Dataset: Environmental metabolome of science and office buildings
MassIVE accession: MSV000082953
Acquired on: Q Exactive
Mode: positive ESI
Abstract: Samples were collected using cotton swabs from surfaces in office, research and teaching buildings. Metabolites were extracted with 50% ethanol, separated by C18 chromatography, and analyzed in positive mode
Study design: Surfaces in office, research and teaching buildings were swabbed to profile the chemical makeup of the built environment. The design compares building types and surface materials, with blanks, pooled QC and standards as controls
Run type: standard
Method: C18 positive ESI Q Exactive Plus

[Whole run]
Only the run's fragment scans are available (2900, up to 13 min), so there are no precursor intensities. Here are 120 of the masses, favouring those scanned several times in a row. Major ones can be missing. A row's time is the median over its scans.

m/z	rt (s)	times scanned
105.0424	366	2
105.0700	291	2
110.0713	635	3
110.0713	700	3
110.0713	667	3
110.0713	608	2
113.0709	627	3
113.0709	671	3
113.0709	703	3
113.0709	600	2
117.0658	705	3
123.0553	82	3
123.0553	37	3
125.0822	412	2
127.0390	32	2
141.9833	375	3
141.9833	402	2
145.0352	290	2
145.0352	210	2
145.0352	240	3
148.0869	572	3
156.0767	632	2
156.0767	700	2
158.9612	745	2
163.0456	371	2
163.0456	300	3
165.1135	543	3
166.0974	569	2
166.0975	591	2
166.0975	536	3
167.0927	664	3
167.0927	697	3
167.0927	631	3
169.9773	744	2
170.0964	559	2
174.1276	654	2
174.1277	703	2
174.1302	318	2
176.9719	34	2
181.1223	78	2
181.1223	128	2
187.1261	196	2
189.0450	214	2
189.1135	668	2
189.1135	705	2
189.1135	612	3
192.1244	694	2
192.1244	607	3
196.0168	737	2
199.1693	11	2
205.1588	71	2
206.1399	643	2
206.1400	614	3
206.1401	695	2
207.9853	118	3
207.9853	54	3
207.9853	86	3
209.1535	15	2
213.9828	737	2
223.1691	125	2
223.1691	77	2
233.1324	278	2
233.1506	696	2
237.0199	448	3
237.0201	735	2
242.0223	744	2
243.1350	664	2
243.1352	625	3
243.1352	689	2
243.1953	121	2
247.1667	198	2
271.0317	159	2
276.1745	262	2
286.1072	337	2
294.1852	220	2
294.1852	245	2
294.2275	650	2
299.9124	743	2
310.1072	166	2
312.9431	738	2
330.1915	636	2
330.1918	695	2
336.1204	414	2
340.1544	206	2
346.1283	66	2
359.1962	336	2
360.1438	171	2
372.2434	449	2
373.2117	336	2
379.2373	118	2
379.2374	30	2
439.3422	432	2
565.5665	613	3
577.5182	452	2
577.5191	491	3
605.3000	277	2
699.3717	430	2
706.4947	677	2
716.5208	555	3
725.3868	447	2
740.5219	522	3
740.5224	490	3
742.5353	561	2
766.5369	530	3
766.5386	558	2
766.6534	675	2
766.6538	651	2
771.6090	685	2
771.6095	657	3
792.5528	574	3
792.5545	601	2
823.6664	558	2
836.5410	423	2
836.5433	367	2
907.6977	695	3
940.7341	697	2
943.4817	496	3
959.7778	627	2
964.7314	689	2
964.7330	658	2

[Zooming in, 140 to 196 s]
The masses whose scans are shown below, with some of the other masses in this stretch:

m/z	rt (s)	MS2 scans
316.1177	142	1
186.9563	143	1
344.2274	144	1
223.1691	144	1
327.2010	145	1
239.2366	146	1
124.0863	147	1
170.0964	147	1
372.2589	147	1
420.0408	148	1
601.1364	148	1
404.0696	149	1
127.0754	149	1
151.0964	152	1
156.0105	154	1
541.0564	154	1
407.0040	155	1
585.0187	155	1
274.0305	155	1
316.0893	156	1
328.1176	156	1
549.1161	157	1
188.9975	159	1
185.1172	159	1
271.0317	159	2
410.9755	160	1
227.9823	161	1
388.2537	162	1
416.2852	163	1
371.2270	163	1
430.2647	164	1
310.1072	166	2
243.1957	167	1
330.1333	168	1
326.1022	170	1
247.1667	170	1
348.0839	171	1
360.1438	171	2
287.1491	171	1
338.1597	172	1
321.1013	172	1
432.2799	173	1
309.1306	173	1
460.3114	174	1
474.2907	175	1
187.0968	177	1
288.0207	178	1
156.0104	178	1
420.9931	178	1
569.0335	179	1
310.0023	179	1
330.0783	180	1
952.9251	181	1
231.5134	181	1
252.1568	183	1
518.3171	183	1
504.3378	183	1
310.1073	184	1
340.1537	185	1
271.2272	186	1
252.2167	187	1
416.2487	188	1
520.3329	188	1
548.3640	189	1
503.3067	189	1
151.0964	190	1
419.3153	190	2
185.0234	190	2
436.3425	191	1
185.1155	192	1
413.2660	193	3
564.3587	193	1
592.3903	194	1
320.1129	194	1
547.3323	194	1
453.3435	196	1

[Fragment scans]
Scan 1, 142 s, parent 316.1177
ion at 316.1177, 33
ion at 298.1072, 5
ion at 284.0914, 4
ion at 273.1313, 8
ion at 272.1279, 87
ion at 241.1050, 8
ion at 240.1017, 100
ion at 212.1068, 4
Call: Best ion formula, uncertain: C17H18NO5+.
Peaks:
  m/z 316.1177 C17H18NO5+ (precursor)
  m/z 298.1072 C17H16NO4+ loss of H2O
  m/z 272.1279 C16H18NO3+ loss of CO2
  m/z 240.1017 C15H14NO2+ loss of C2H4O3

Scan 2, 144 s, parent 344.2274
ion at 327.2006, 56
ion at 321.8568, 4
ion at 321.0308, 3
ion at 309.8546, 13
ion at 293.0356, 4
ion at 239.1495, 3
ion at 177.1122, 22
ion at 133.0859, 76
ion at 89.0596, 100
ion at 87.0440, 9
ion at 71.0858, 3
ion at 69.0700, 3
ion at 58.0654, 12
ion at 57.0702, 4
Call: C14H30O8, seen as [M+NH4]+; assigned to heptaethylene glycol, OCCOCCOCCOCCOCCOCCOCCO. Likely class: Organooxygen compounds.
Peaks:
  m/z 327.2006 C14H31O8+ loss of NH3
  m/z 177.1122 C8H17O4+ (piece *CCOCCOCCOCCO)
  m/z 133.0859 C6H13O3+ (piece *CCOCCOCCO)
  m/z 89.0596 C4H9O2+ (piece *CCOCCO)
  m/z 87.0440 C4H7O2+
  m/z 57.0702 C4H9+
Chance of each structure for C14H30O8 [M+NH4]+:
  heptaethylene glycol, OCCOCCOCCOCCOCCOCCOCCO 0.94
  something else 0.06

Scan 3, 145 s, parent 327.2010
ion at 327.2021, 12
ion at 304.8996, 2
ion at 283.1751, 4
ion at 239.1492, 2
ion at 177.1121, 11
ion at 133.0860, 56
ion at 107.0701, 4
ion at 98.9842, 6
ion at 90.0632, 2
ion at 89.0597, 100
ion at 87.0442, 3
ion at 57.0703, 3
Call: Appears at about the same time as scan 2, and together they fit one molecule, C14H30O8, as [M+NH4]+ there and [M+H]+ here. The ion is then C14H31O8+.
Peaks:
  m/z 327.2021 C14H31O8+ (precursor)
  m/z 283.1751 C12H27O7+ loss of C2H4O
  m/z 177.1121 C8H17O4+
  m/z 133.0860 C6H13O3+
  m/z 107.0701 C4H11O3+
  m/z 89.0597 C4H9O2+

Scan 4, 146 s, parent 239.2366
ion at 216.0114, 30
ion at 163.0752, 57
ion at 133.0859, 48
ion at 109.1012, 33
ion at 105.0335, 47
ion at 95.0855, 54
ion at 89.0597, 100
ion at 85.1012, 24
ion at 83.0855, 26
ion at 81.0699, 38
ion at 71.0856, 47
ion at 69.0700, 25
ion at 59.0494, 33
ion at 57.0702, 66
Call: Ion formula C16H31O+; adduct and structure open.
Peaks:
  m/z 109.1012 C8H13+
  m/z 95.0855 C7H11+
  m/z 85.1012 C6H13+
  m/z 83.0855 C6H11+
  m/z 81.0699 C6H9+
  m/z 71.0856 C5H11+
  m/z 69.0700 C5H9+
  m/z 59.0494 C3H7O+
  m/z 57.0702 C4H9+

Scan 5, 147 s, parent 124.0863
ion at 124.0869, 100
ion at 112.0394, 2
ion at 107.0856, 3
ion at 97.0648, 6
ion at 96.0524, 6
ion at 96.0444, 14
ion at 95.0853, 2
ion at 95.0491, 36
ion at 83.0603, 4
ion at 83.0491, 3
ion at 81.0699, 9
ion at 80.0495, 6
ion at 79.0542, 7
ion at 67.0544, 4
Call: C6H10N3+; most likely C6H9N3 as [M+H]+. No structure assigned.

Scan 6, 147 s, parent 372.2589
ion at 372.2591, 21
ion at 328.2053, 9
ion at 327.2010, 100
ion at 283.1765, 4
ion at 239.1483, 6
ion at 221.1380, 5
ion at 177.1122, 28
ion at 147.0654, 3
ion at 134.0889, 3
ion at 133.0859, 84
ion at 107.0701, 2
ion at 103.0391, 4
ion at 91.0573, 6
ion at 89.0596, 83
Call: C16H38NO8+; most likely C16H34O8 as [M+NH4]+. No structure assigned. Likely class: Organooxygen compounds.
Peaks:
  m/z 372.2591 C16H38NO8+ (precursor)
  m/z 327.2010 C14H31O8+ loss of C2H7N
  m/z 239.1483 C10H23O6+
  m/z 177.1122 C8H17O4+
  m/z 133.0859 C6H13O3+
  m/z 103.0391 C4H7O3+
  m/z 89.0596 C4H9O2+
Chance of each structure for C16H34O8 [M+NH4]+:
  CCOCCOCCOCCOCCOCCOCCOCCO 0.20
  something else 0.80

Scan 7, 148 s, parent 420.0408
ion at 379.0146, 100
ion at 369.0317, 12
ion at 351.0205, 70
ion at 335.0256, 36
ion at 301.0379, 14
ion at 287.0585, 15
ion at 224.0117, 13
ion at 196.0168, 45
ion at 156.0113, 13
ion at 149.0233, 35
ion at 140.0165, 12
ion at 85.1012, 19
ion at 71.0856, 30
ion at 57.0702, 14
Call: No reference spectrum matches. No confident formula. Small ions: 85.1012 C6H13+, 71.0856 C5H11+, 57.0702 C4H9+.

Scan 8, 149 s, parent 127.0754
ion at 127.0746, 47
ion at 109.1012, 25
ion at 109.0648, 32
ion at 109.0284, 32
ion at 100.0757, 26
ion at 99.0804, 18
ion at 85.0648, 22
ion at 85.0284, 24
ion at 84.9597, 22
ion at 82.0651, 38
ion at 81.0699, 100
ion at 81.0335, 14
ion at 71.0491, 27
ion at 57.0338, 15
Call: Ion formula C7H11O2+; adduct and structure open.
Peaks:
  m/z 127.0746 C7H11O2+ (precursor)
  m/z 109.0648 C7H9O+ loss of H2O
  m/z 99.0804 C6H11O+ loss of CO
  m/z 85.0648 C5H9O+ loss of C2H2O
  m/z 85.0284 C4H5O2+ loss of C3H6
  m/z 81.0699 C6H9+ loss of CH2O2
  m/z 81.0335 C5H5O+ loss of C2H6O
  m/z 71.0491 C4H7O+ loss of C3H4O
  m/z 57.0338 C3H5O+ loss of C4H6O
Chance of each structure for C7H10O2 [M+H]+:
  CC1CC(C)C(=O)C1=O 0.21
  3,4-Dimethyl-1,2-cyclopentanedione, CC1CC(=O)C(=O)C1C 0.09
  3-Methyl-1,2-cyclohexanedione, CC1CCCC(=O)C1=O 0.06
  1-methyl-7-oxabicyclo[4.1.0]heptan-2-one, CC12OC1CCCC2=O 0.06
  something else 0.58

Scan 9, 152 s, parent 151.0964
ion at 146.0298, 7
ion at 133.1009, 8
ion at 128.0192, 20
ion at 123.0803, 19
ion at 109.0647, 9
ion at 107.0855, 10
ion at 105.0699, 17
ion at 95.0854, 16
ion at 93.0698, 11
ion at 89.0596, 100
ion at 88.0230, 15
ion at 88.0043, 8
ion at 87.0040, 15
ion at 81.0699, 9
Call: C6H15O4+; most likely C6H14O4 as [M+H]+. No structure assigned.

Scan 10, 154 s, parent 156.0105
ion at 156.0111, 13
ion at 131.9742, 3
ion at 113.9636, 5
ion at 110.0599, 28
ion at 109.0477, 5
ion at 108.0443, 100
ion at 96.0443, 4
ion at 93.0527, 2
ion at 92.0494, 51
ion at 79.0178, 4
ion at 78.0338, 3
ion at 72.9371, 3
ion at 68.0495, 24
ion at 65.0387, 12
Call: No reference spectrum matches. No confident formula. Small ions: 108.0443 C6H6NO+, 92.0494 C6H6N+, 68.0495 C4H6N+, 65.0387 C5H5+.

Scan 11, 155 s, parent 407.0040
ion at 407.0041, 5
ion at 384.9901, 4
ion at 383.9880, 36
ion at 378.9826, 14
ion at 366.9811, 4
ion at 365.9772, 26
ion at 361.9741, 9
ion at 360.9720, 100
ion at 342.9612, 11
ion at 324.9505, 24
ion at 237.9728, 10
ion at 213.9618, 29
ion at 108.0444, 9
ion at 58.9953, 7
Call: Likely inorganic or metal-containing ion.

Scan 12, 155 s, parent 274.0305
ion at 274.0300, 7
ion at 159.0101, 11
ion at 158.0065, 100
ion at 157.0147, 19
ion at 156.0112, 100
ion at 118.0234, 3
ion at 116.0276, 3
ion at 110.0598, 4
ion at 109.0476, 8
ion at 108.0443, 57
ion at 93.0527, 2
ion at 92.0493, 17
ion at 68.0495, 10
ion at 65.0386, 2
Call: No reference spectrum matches. No confident formula. Small ions: 108.0443 C6H6NO+, 92.0493 C6H6N+, 68.0495 C4H6N+.

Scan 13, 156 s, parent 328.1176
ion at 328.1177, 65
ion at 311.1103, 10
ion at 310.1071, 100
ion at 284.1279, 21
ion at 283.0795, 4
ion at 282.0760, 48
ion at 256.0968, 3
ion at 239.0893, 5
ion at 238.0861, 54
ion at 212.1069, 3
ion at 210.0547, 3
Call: C18H18NO5+; most likely C18H17NO5 as [M+H]+. No structure assigned.
Peaks:
  m/z 328.1177 C18H18NO5+ (precursor)
  m/z 310.1071 C18H16NO4+ loss of H2O
  m/z 284.1279 C17H18NO3+ loss of CO2
  m/z 282.0760 C16H12NO4+ loss of C2H6O
  m/z 238.0861 C15H12NO2+ loss of C3H6O3

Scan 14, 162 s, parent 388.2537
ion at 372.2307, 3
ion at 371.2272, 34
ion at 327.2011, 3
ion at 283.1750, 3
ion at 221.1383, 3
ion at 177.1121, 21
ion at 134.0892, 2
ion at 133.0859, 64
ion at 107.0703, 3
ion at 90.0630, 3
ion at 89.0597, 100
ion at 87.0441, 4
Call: C16H34O9, seen as [M+NH4]+; assigned to Octaethylene glycol, OCCOCCOCCOCCOCCOCCOCCOCCO. Likely class: Organooxygen compounds.
Peaks:
  m/z 371.2272 C16H35O9+ loss of NH3
  m/z 177.1121 C8H17O4+ (piece *CCOCCOCCOCCO)
  m/z 133.0859 C6H13O3+ (piece *CCOCCOCCO)
  m/z 89.0597 C4H9O2+ (piece *CCOCCO)
  m/z 87.0441 C4H7O2+
Chance of each structure for C16H34O9 [M+NH4]+:
  Octaethylene glycol, OCCOCCOCCOCCOCCOCCOCCOCCO 0.91
  something else 0.09

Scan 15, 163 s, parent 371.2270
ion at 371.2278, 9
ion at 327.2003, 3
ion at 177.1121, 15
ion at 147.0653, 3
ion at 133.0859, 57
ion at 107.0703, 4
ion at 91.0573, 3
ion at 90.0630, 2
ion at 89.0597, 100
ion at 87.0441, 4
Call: Elutes with scan 14, and together they fit one molecule, C16H34O9, as [M+NH4]+ there and [M+H]+ here. C16H34O9, seen as [M+H]+; assigned to Octaethylene glycol, OCCOCCOCCOCCOCCOCCOCCOCCO. Likely class: Organooxygen compounds.
Peaks:
  m/z 371.2278 C16H35O9+ (precursor)
  m/z 177.1121 C8H17O4+ (piece *CCOCCOCCOCCO)
  m/z 133.0859 C6H13O3+ (piece *CCOCCOCCO)
  m/z 107.0703 C4H11O3+ (piece *OCCOCCO)
  m/z 89.0597 C4H9O2+ (piece *CCOCCO)
Chance of each structure for C16H34O9 [M+H]+:
  Octaethylene glycol, OCCOCCOCCOCCOCCOCCOCCOCCO 0.92
  something else 0.08

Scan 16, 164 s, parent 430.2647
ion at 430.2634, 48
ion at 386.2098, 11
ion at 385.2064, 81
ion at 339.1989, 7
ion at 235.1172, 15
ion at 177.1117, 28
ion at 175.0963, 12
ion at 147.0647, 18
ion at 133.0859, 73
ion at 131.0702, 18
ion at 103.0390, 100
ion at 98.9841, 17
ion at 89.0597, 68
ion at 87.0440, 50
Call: C18H40NO10+; most likely C18H36O10 as [M+NH4]+. No structure assigned.
Peaks:
  m/z 430.2634 C18H40NO10+ (precursor)
  m/z 385.2064 C16H33O10+ loss of C2H7N
  m/z 235.1172 C10H19O6+
  m/z 177.1117 C8H17O4+
  m/z 175.0963 C8H15O4+
  m/z 147.0647 C6H11O4+
  m/z 133.0859 C6H13O3+
  m/z 131.0702 C6H11O3+
  m/z 103.0390 C4H7O3+
  m/z 89.0597 C4H9O2+
  m/z 87.0440 C4H7O2+
Chance of each structure for C18H36O10 [M+NH4]+:
  CCOC(=O)COCCOCCOCCOCCOCCOCCOCCO 0.35
  COC(=O)CCOCCOCCOCCOCCOCCOCCOCCO 0.13
  something else 0.52

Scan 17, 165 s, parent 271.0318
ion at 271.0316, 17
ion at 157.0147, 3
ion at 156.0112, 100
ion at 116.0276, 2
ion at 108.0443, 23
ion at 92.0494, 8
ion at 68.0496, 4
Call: Level 2: sulfamethizole | C9H10N4O2S2 | [M+H]+ | Cc1nnc(NS(=O)(=O)c2ccc(N)cc2)s1. Belongs to Benzenoids / Benzene and substituted derivatives.
Peaks:
  m/z 271.0316 C9H11N4O2S2+ (precursor)
  m/z 156.0112 C6H6NO2S+ (piece *S(=O)(=O)c1ccc(N)cc1)
  m/z 116.0276 C3H6N3S+
  m/z 108.0443 C6H6NO+
  m/z 92.0494 C6H6N+ (piece *c1ccc(N)cc1)

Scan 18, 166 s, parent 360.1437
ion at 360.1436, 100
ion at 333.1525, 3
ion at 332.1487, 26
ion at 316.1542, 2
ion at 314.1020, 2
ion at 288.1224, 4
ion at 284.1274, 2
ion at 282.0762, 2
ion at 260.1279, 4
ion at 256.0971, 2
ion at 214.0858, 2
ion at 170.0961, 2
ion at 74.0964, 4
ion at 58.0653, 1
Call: Ion formula C19H22NO6+; adduct and structure open.
Peaks:
  m/z 360.1436 C19H22NO6+ (precursor)
  m/z 332.1487 C18H22NO5+ loss of CO
  m/z 316.1542 C18H22NO4+ loss of CO2
  m/z 314.1020 C17H16NO5+ loss of C2H6O
  m/z 288.1224 C16H18NO4+ loss of C3H4O2
  m/z 284.1274 C17H18NO3+ loss of C2H4O3
  m/z 282.0762 C16H12NO4+
  m/z 260.1279 C15H18NO3+
  m/z 256.0971 C15H14NO3+
  m/z 214.0858 C13H12NO2+
  m/z 170.0961 C12H12N+
  m/z 74.0964 C4H12N+
  m/z 58.0653 C3H8N+

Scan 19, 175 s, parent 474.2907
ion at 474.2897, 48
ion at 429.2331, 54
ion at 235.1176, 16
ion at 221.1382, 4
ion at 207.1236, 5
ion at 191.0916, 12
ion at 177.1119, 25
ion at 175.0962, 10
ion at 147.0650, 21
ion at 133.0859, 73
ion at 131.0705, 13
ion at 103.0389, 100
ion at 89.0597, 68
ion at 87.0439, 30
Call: C20H44NO11+; most likely C20H40O11 as [M+NH4]+. No structure assigned.
Peaks:
  m/z 474.2897 C20H44NO11+ (precursor)
  m/z 429.2331 C18H37O11+ loss of C2H7N
  m/z 235.1176 C10H19O6+
  m/z 221.1382 C10H21O5+
  m/z 207.1236 C9H19O5+
  m/z 191.0916 C8H15O5+
  m/z 177.1119 C8H17O4+
  m/z 175.0962 C8H15O4+
  m/z 147.0650 C6H11O4+
  m/z 133.0859 C6H13O3+
  m/z 131.0705 C6H11O3+
  m/z 103.0389 C4H7O3+
  m/z 89.0597 C4H9O2+
  m/z 87.0439 C4H7O2+
Chance of each structure for C20H40O11 [M+NH4]+:
  CCOC(=O)COCCOCCOCCOCCOCCOCCOCCOCCO (in silico) 0.19
  something else 0.81

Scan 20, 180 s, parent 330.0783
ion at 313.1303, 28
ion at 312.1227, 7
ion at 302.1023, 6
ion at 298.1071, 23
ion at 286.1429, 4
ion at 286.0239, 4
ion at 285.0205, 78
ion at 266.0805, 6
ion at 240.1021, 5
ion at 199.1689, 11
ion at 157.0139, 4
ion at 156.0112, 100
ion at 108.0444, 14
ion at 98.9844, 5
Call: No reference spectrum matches. No confident formula. Losses from the precursor: C2H7N to 285.0205. Small ions: 108.0444 C6H6NO+.

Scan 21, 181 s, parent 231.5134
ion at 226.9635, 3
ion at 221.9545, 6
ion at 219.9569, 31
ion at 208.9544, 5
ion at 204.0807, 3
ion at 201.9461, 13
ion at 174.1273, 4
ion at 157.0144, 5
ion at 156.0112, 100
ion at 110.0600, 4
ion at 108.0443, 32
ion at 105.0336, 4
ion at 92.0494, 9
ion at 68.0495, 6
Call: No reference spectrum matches. No confident formula.

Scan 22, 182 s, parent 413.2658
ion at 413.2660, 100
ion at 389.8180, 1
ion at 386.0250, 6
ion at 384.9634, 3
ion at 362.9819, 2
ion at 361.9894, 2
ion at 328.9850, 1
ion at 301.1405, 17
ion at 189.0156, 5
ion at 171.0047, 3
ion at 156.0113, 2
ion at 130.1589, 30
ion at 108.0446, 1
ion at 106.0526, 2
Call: Ion formula C24H38NaO4+; adduct and structure open.

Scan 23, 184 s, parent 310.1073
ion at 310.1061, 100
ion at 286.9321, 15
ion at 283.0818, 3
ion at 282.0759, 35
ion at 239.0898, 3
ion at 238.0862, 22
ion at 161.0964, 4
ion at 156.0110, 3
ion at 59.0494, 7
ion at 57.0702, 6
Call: Best ion formula, uncertain: C18H16NO4+.
Peaks:
  m/z 310.1061 C18H16NO4+ (precursor)
  m/z 282.0759 C16H12NO4+ loss of C2H4
  m/z 238.0862 C15H12NO2+ loss of C3H4O2
  m/z 59.0494 C3H7O+
  m/z 57.0702 C4H9+
Chance of each structure for C18H15NO4 [M+H]+:
  ethyl 4-(1,3-dioxo-4H-isoquinolin-2-yl)benzoate, CCOC(=O)c1ccc(N2C(=O)Cc3ccccc3C2=O)cc1 0.29
  something else 0.71

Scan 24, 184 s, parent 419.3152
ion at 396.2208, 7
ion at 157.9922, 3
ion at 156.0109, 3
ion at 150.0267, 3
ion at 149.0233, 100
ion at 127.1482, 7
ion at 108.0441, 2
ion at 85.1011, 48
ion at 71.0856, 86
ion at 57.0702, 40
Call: C26H43O4+; most likely C26H42O4 as [M+H]+. No structure assigned. Likely class: Benzene and substituted derivatives.
Peaks:
  m/z 149.0233 C8H5O3+
  m/z 127.1482 C9H19+
  m/z 85.1011 C6H13+
  m/z 71.0856 C5H11+
  m/z 57.0702 C4H9+

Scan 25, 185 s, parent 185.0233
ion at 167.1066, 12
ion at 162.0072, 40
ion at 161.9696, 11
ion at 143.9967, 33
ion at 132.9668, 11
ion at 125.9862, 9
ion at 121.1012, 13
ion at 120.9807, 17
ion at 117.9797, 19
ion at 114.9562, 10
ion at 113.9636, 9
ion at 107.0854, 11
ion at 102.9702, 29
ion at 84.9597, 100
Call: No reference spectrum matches. No confident formula.

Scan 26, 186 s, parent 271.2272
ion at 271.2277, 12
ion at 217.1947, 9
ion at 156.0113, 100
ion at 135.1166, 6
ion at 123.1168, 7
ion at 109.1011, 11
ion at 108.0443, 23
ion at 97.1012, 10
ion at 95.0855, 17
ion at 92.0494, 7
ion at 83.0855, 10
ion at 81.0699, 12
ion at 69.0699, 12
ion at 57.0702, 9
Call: Ion formula C16H31O3+; adduct and structure open. A better scan would help confirm this. Much of the strong signal is not assigned to this ion.

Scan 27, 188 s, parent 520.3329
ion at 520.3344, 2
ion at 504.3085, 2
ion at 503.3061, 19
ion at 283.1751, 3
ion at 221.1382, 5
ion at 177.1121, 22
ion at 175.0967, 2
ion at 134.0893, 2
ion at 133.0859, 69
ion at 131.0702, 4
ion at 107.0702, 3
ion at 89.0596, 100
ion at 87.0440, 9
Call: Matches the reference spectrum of undecaethylene glycol. Formula C22H46O12, ion [M+NH4]+, structure C(COCCOCCOCCOCCOCCOCCOCCOCCO)OCCOCCO. (Organic oxygen compounds > Organooxygen compounds).
Peaks:
  m/z 520.3344 C22H50NO12+ (precursor)
  m/z 503.3061 C22H47O12+ loss of NH3
  m/z 221.1382 C10H21O5+ (piece *CCOCCOCCOCCOCCO)
  m/z 177.1121 C8H17O4+ (piece *CCOCCOCCOCCO)
  m/z 175.0967 C8H15O4+
  m/z 133.0859 C6H13O3+ (piece *CCOCCOCCO)
  m/z 131.0702 C6H11O3+
  m/z 89.0596 C4H9O2+ (piece *CCOCCO)
  m/z 87.0440 C4H7O2+

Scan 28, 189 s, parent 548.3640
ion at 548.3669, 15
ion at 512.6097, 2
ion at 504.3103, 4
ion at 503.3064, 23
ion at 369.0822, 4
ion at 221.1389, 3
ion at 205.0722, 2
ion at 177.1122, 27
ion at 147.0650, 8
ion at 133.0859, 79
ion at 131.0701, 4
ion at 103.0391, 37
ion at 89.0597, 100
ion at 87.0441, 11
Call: C24H54NO12+; most likely C24H50O12 as [M+NH4]+. No structure assigned. Likely class: Organooxygen compounds.
Peaks:
  m/z 548.3669 C24H54NO12+ (precursor)
  m/z 503.3064 C22H47O12+ loss of C2H7N
  m/z 177.1122 C8H17O4+
  m/z 147.0650 C6H11O4+
  m/z 133.0859 C6H13O3+
  m/z 131.0701 C6H11O3+
  m/z 103.0391 C4H7O3+
  m/z 89.0597 C4H9O2+
  m/z 87.0441 C4H7O2+

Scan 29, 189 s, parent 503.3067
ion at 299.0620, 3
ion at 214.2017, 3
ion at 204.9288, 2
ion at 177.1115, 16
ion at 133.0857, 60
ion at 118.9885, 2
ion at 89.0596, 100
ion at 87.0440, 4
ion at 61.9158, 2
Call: Comes out with scan 27, and together they fit one molecule, C22H46O12, as [M+NH4]+ there and [M+H]+ here. C22H46O12, seen as [M+H]+; assigned to undecaethylene glycol, OCCOCCOCCOCCOCCOCCOCCOCCOCCOCCOCCO. Likely class: Organooxygen compounds.
Peaks:
  m/z 177.1115 C8H17O4+ (piece *CCOCCOCCOCCO)
  m/z 133.0857 C6H13O3+ (piece *CCOCCOCCO)
  m/z 89.0596 C4H9O2+ (piece *CCOCCO)
  m/z 87.0440 C4H7O2+
Chance of each structure for C22H46O12 [M+H]+:
  undecaethylene glycol, OCCOCCOCCOCCOCCOCCOCCOCCOCCOCCOCCO 0.94
  something else 0.06

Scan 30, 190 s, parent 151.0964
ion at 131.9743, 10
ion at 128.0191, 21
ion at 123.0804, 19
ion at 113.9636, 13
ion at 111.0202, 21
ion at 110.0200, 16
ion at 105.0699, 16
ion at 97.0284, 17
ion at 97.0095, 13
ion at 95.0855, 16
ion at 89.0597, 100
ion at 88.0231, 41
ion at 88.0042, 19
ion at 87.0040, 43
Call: C6H15O4+; most likely C6H14O4 as [M+H]+. No structure assigned. Much of the strong signal is not assigned to this ion.

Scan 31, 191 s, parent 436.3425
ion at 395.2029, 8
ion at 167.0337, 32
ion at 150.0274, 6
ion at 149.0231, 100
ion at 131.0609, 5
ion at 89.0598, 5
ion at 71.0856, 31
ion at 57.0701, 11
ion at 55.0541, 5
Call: C26H46NO4+; most likely C26H42O4 as [M+NH4]+. No structure assigned. Likely class: Benzene and substituted derivatives.
Peaks:
  m/z 167.0337 C8H7O4+
  m/z 149.0231 C8H5O3+
  m/z 71.0856 C5H11+
  m/z 57.0701 C4H9+
  m/z 55.0541 C4H7+
Chance of each structure for C26H42O4 [M+NH4]+:
  Dinonyl phthalate, CCCCCCCCCOC(=O)c1ccccc1C(=O)OCCCCCCCCC 0.11
  Octyl decyl phthalate, CCCCCCCCCCOC(=O)c1ccccc1C(=O)OCCCCCCCC 0.05
  1-O-heptyl 2-O-undecyl benzene-1,2-dicarboxylate, CCCCCCCCCCCOC(=O)c1ccccc1C(=O)OCCCCCCC 0.04
  bis(2-ethylheptyl) benzene-1,2-dicarboxylate, CCCCCC(CC)COC(=O)c1ccccc1C(=O)OCC(CC)CCCCC 0.03
  something else 0.77

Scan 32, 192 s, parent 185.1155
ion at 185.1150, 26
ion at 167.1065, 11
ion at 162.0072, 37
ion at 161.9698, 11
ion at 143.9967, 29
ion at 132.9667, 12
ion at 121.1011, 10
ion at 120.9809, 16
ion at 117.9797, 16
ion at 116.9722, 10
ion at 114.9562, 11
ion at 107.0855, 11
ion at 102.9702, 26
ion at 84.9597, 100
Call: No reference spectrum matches. No confident formula. Small ions: 121.1011 C9H13+, 107.0855 C8H11+.

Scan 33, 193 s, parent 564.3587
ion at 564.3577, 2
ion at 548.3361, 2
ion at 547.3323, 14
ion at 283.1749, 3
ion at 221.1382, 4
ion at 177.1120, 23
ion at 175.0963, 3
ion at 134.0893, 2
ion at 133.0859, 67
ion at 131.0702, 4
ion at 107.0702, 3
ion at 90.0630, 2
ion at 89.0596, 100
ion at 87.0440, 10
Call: Neutral formula C24H50O13 ([M+NH4]+); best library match dodecaethylene glycol, SMILES C(COCCOCCOCCOCCOCCOCCOCCOCCOCCO)OCCOCCO. (Organooxygen compounds).
Peaks:
  m/z 564.3577 C24H54NO13+ (precursor)
  m/z 547.3323 C24H51O13+ loss of NH3
  m/z 221.1382 C10H21O5+ (piece *CCOCCOCCOCCOCCO)
  m/z 177.1120 C8H17O4+ (piece *CCOCCOCCOCCO)
  m/z 175.0963 C8H15O4+
  m/z 133.0859 C6H13O3+ (piece *CCOCCOCCO)
  m/z 131.0702 C6H11O3+
  m/z 89.0596 C4H9O2+ (piece *CCOCCO)
  m/z 87.0440 C4H7O2+

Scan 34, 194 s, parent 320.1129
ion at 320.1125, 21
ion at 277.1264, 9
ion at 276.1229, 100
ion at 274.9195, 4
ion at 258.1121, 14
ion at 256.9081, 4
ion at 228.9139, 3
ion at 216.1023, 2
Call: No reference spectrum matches. Tentative formulas, best first: C16H18NO6+, score 0.86. The first would be C16H17NO6 as [M+H]+. Assuming C16H18NO6+: peaks explained: 276.1229 C15H18NO4+, 258.1121 C15H16NO3+. Losses from the precursor: CO2 to 276.1229.

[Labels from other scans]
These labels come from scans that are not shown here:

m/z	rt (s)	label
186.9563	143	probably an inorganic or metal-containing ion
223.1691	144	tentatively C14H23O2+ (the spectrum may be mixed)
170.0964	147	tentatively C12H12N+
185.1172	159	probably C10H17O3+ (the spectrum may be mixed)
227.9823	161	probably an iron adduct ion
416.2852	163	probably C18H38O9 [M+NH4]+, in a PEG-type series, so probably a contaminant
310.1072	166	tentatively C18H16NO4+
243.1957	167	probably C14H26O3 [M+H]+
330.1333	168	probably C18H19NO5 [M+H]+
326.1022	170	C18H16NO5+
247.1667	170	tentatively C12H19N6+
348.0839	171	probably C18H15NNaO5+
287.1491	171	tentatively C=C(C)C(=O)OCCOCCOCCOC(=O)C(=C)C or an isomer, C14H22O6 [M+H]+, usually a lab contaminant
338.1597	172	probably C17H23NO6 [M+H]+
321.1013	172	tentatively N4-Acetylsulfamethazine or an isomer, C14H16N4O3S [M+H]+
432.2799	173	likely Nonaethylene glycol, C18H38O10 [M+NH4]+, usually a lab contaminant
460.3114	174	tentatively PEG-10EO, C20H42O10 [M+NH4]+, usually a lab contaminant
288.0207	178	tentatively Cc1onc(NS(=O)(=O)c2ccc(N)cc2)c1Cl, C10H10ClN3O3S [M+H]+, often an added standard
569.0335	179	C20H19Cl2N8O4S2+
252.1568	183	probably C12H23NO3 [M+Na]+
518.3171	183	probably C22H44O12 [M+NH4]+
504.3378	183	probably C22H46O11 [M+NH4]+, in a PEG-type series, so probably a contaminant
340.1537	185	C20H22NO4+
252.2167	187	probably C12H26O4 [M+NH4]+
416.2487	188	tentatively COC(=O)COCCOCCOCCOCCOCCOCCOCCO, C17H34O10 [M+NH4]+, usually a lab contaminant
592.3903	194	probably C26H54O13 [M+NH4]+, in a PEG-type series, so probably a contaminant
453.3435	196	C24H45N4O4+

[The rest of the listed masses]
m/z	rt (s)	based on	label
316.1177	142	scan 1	tentatively C17H18NO5+
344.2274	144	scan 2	heptaethylene glycol, C14H30O8 [M+NH4]+, usually a lab contaminant
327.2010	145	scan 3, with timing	probably [M+H]+ of the molecule that gives 344.2274 (heptaethylene glycol), usually a lab contaminant
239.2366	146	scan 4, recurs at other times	C16H31O+ (perhaps background, or a peak's tail)
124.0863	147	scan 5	probably C6H9N3 [M+H]+
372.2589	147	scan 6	probably C16H34O8 [M+NH4]+, in a PEG-type series, so probably a contaminant
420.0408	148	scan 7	unlabelled
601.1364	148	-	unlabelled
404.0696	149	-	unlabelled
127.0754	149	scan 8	C7H11O2+
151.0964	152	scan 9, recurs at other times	probably C6H14O4 [M+H]+ (perhaps background, or a peak's tail)
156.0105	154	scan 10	unlabelled
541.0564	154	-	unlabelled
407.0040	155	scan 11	probably an inorganic or metal-containing ion
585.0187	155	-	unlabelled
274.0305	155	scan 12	unlabelled
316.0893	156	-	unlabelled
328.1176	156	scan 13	probably C18H17NO5 [M+H]+
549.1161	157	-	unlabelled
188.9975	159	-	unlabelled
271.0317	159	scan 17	putatively sulfamethizole, C9H10N4O2S2 [M+H]+, often an added standard
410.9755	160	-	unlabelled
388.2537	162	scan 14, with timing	probably [M+NH4]+ of the molecule that gives 371.2270 (Octaethylene glycol), usually a lab contaminant
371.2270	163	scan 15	Octaethylene glycol, C16H34O9 [M+H]+, usually a lab contaminant
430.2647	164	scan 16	probably C18H36O10 [M+NH4]+
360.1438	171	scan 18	C19H22NO6+
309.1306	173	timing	probably [M+Na]+ of the molecule that gives 287.1491 (tentatively C=C(C)C(=O)OCCOCCOCCOC(=O)C(=C)C or an isomer), usually a lab contaminant
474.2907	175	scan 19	probably C20H40O11 [M+NH4]+
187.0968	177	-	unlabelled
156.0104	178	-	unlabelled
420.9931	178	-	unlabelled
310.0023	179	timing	probably [M+Na]+ of the molecule that gives 288.0207 (tentatively Cc1onc(NS(=O)(=O)c2ccc(N)cc2)c1Cl), often an added standard
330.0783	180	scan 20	unlabelled
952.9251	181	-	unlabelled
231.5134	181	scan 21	unlabelled
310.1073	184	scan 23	tentatively C18H16NO4+
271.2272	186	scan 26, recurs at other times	probably C16H31O3+ (the spectrum may be mixed) (perhaps background, or a peak's tail)
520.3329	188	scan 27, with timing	probably [M+NH4]+ of the molecule that gives 503.3067 (undecaethylene glycol), usually a lab contaminant
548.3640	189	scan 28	probably C24H50O12 [M+NH4]+, in a PEG-type series, so probably a contaminant
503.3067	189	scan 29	undecaethylene glycol, C22H46O12 [M+H]+, usually a lab contaminant
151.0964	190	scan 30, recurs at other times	probably C6H14O4 [M+H]+ (the spectrum may be mixed) (perhaps background, or a peak's tail)
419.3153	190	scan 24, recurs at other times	probably C26H42O4 [M+H]+ (perhaps background, or a peak's tail)
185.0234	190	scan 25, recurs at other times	unlabelled (perhaps background, or a peak's tail)
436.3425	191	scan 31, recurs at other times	probably C26H42O4 [M+NH4]+ (perhaps background, or a peak's tail)
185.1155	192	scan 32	unlabelled
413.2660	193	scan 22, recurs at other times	probably C24H38NaO4+ (perhaps background, or a peak's tail)
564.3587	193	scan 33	putatively dodecaethylene glycol, C24H50O13 [M+NH4]+, usually a lab contaminant
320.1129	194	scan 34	unlabelled
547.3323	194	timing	probably [M+H]+ of the molecule that gives 564.3587 (putatively dodecaethylene glycol), usually a lab contaminant

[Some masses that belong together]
- At 144 s, 2 masses probably come from one molecule, heptaethylene glycol (C14H30O8), usually a lab contaminant: 344.2274 [M+NH4]+ and 327.2010 [M+H]+.
- At 163 s, 2 masses probably come from one molecule, Octaethylene glycol (C16H34O9), usually a lab contaminant: 371.2270 [M+H]+ and 388.2537 [M+NH4]+.
- At 171 s, 2 masses probably come from one molecule, tentatively C=C(C)C(=O)OCCOCCOCCOC(=O)C(=C)C or an isomer (C14H22O6), usually a lab contaminant: 287.1491 [M+H]+ and 309.1306 [M+Na]+.
- At 178 s, 2 masses probably come from one molecule, tentatively Cc1onc(NS(=O)(=O)c2ccc(N)cc2)c1Cl (C10H10ClN3O3S), often an added standard: 288.0207 [M+H]+ and 310.0023 [M+Na]+.
- At 189 s, 2 masses probably come from one molecule, undecaethylene glycol (C22H46O12), usually a lab contaminant: 503.3067 [M+H]+ and 520.3329 [M+NH4]+.
- At 193 s, 2 masses probably come from one molecule, putatively dodecaethylene glycol (C24H50O13), usually a lab contaminant: 564.3587 [M+NH4]+ and 547.3323 [M+H]+.